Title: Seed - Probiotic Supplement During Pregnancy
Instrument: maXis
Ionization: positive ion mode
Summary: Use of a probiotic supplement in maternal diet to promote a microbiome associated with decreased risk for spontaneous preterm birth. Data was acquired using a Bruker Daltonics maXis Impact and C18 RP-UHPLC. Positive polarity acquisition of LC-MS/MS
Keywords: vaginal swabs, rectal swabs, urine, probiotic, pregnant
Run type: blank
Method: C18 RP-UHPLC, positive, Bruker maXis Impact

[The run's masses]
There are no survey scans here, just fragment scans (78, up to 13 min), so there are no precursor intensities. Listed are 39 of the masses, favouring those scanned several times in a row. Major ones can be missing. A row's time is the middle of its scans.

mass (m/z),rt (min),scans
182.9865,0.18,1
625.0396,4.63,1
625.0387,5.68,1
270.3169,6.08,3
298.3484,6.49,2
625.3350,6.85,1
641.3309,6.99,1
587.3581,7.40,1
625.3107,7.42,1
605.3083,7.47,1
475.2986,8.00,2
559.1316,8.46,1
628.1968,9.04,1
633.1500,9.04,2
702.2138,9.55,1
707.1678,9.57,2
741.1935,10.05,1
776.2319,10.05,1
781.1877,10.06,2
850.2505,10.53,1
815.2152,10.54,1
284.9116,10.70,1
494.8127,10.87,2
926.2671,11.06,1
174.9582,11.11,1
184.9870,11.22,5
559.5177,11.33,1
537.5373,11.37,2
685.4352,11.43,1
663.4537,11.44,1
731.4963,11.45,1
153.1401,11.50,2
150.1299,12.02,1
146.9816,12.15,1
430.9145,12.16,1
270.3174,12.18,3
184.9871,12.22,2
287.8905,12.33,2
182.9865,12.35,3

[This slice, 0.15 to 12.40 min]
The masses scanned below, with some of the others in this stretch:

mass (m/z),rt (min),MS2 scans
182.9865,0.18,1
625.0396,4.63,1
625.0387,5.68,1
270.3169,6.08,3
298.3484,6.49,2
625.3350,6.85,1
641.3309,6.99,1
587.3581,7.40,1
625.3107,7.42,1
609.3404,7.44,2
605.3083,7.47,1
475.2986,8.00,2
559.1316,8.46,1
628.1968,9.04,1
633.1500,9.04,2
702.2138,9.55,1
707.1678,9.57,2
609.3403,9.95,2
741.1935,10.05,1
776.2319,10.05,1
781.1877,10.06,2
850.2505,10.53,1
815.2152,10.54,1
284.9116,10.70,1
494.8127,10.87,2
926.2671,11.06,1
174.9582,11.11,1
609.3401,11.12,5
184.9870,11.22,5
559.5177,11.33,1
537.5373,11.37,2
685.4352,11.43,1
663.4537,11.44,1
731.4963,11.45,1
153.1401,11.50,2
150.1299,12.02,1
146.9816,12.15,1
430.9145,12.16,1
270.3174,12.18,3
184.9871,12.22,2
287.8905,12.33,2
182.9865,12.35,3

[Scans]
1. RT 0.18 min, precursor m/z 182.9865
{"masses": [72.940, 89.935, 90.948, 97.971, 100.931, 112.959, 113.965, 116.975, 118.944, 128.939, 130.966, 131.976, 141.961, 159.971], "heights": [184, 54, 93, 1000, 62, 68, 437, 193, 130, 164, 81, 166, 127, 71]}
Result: Likely inorganic or metal-containing ion.

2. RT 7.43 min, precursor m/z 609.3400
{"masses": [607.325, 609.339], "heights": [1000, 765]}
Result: Best ion formula, uncertain: C34H50NaO8+. This scan alone may not settle the call.

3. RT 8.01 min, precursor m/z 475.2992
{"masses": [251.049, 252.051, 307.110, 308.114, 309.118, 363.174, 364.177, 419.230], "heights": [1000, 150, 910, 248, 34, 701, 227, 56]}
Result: Ion C28H44O4P+, likely [M+H]+ of C28H43O4P; structure open.

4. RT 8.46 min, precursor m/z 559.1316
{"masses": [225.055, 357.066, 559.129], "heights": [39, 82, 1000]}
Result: Likely siloxane background ion. This scan alone may not settle the call.

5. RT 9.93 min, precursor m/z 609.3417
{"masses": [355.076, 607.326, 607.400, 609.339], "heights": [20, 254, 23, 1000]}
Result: Best ion formula, uncertain: C34H50NaO8+. This scan alone may not settle the call.

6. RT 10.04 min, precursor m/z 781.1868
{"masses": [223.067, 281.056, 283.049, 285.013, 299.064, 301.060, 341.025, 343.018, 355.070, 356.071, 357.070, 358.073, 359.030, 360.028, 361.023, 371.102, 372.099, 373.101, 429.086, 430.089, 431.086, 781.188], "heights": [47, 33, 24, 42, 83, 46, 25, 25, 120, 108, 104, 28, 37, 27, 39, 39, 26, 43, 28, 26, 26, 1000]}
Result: Likely siloxane background ion. This scan alone may not settle the call.

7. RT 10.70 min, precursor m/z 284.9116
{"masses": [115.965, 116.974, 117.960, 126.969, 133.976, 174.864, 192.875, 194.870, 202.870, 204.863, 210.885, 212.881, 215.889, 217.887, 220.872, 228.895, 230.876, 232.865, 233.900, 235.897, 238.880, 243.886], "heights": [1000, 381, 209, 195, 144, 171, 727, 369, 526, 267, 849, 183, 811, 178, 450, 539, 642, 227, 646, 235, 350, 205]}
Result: Likely inorganic or metal-containing ion.

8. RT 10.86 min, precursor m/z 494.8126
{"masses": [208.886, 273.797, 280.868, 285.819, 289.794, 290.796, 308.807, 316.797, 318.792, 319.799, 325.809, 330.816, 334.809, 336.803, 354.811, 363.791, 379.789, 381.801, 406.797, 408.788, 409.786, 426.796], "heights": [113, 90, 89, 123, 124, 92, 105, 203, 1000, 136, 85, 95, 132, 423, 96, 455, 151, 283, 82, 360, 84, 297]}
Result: Likely inorganic or metal-containing ion.

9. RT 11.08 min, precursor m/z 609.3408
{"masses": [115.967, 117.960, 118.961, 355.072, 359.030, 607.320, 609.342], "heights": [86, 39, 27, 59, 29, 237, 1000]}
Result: Likely siloxane background ion. This scan alone may not settle the call.

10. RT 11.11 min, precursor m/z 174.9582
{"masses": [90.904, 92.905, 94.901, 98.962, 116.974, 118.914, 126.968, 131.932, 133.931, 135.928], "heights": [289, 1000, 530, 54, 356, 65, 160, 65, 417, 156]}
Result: Likely inorganic or metal-containing ion.

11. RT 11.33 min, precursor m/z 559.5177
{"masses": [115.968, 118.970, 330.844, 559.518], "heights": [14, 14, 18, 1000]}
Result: Composition C34H68N2NaO2+; not identified further. This ion alone may not settle the call.

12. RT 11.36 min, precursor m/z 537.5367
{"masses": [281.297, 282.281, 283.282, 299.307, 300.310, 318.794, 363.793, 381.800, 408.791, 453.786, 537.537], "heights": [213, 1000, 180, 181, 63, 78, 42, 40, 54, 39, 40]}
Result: [M+H]+ of C34H68N2O2; a weak lead is N-[2-(hexadecanoylamino)ethyl]hexadecanamide, CCCCCCCCCCCCCCCC(=O)NCCNC(=O)CCCCCCCCCCCCCCC or something close to it. Likely class: Fatty Acyls.
Peak formulas, by exact mass:
  m/z 281.297 C18H37N2+
  m/z 282.281 C18H36NO+
  m/z 299.307 C18H39N2O+
  m/z 537.537 C34H69N2O2+ precursor

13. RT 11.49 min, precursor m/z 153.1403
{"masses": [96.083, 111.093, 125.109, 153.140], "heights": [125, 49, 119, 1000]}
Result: Composition C9H17N2+; not identified further. Likely class: Azepanes. This scan alone may not settle the call.
Peak formulas, by exact mass:
  m/z 96.083 C6H10N+ (C3H7N lost)
  m/z 111.093 C6H11N2+ (C3H6 lost)
  m/z 125.109 C7H13N2+ (C2H4 lost)
  m/z 153.140 C9H17N2+ precursor

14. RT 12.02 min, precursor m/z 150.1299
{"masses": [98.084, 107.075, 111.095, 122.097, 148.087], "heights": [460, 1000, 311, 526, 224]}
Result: Best ion formula, uncertain: C10H16N+. This scan alone may not settle the call.
Peak formulas, by exact mass:
  m/z 122.097 C8H12N+ (C2H4 lost)

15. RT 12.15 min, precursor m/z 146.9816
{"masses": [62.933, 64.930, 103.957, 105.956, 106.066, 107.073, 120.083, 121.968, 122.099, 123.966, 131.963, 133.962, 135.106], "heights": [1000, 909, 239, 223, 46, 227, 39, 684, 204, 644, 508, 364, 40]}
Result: Likely inorganic or metal-containing ion.

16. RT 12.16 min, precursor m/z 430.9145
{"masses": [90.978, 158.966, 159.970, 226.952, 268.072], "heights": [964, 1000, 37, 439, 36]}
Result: Likely salt cluster ion.

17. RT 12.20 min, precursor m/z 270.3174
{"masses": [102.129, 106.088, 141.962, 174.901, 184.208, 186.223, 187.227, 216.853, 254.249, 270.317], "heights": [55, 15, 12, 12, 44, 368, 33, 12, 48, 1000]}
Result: Composition C18H40N+; not identified further. Likely class: Organonitrogen compounds. This scan alone may not settle the call.
Peak formulas, by exact mass:
  m/z 102.129 C6H16N+
  m/z 184.208 C12H26N+ (C6H14 lost)
  m/z 186.223 C12H28N+ (C6H12 lost)
  m/z 270.317 C18H40N+ precursor

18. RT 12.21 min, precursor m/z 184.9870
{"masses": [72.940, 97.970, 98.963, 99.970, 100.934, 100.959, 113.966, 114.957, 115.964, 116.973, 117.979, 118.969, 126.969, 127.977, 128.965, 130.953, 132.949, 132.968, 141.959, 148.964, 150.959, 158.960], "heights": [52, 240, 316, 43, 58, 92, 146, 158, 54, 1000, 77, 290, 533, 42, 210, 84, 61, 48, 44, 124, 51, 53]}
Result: Likely inorganic or metal-containing ion.

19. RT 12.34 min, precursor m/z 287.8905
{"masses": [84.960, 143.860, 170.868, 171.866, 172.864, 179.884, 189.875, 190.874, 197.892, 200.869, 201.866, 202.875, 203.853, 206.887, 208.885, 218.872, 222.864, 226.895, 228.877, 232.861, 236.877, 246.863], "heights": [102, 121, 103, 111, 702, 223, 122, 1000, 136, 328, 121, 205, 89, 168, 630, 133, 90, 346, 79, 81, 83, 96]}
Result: Likely inorganic or metal-containing ion.

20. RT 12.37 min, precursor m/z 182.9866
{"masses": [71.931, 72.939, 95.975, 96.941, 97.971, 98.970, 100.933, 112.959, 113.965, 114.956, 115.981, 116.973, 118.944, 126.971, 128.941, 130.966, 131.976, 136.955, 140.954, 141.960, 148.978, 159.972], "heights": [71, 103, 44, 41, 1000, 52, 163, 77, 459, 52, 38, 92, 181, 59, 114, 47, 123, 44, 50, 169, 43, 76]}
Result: Likely inorganic or metal-containing ion.

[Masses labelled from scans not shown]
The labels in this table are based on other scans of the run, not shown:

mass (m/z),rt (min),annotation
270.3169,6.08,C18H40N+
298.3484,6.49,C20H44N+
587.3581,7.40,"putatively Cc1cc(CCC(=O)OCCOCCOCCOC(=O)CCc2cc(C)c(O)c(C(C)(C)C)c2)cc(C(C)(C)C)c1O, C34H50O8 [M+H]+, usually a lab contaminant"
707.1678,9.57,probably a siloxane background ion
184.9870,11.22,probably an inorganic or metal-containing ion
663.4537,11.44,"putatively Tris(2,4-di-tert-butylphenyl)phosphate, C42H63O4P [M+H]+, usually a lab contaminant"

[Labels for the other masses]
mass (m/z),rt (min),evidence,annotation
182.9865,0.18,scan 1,probably an inorganic or metal-containing ion
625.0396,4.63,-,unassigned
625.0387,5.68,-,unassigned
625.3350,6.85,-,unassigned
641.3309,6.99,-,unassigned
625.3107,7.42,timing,"probably [M+K]+ of the molecule that gives 587.3581 (C34H50O8), usually a lab contaminant"
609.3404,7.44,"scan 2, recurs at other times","tentatively C34H50NaO8+ (perhaps background, or a peak's tail)"
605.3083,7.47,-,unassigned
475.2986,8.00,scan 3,probably C28H43O4P [M+H]+
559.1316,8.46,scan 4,probably a siloxane background ion
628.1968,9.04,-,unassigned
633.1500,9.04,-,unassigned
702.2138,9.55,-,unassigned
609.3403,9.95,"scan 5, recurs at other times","tentatively C34H50NaO8+ (perhaps background, or a peak's tail)"
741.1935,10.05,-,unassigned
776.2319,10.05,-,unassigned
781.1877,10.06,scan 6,probably a siloxane background ion
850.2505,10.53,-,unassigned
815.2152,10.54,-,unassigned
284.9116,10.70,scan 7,probably an inorganic or metal-containing ion
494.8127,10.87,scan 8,probably an inorganic or metal-containing ion
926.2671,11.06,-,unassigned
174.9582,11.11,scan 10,probably an inorganic or metal-containing ion
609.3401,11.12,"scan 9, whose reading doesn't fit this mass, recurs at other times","unassigned (perhaps background, or a peak's tail)"
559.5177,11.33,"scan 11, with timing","probably [M+Na]+ of the molecule that gives 537.5373 (tentatively N-[2-(hexadecanoylamino)ethyl]hexadecanamide or an isomer), usually a lab contaminant"
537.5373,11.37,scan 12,"tentatively N-[2-(hexadecanoylamino)ethyl]hexadecanamide or an isomer, C34H68N2O2 [M+H]+, usually a lab contaminant"
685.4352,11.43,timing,"probably [M+Na]+ of the molecule that gives 663.4537 (putatively Tris(2,4-di-tert-butylphenyl)phosphate), usually a lab contaminant"
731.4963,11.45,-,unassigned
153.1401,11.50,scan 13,probably C9H17N2+
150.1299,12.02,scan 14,tentatively C10H16N+
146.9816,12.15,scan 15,probably an inorganic or metal-containing ion
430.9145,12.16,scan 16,probably a salt cluster ion
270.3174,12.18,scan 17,probably C18H40N+
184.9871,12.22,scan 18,probably an inorganic or metal-containing ion
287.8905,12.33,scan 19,probably an inorganic or metal-containing ion
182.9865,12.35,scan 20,probably an inorganic or metal-containing ion

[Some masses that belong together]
- At 7.40 min, 2 masses probably come from one molecule, putatively Cc1cc(CCC(=O)OCCOCCOCCOC(=O)CCc2cc(C)c(O)c(C(C)(C)C)c2)cc(C(C)(C)C)c1O (C34H50O8), usually a lab contaminant: 587.3581 [M+H]+ and 625.3107 [M+K]+.
- At 11.37 min, 2 masses probably come from one molecule, tentatively N-[2-(hexadecanoylamino)ethyl]hexadecanamide or an isomer (C34H68N2O2), usually a lab contaminant: 537.5373 [M+H]+ and 559.5177 [M+Na]+.
- At 11.44 min, 2 masses probably come from one molecule, putatively Tris(2,4-di-tert-butylphenyl)phosphate (C42H63O4P), usually a lab contaminant: 663.4537 [M+H]+ and 685.4352 [M+Na]+.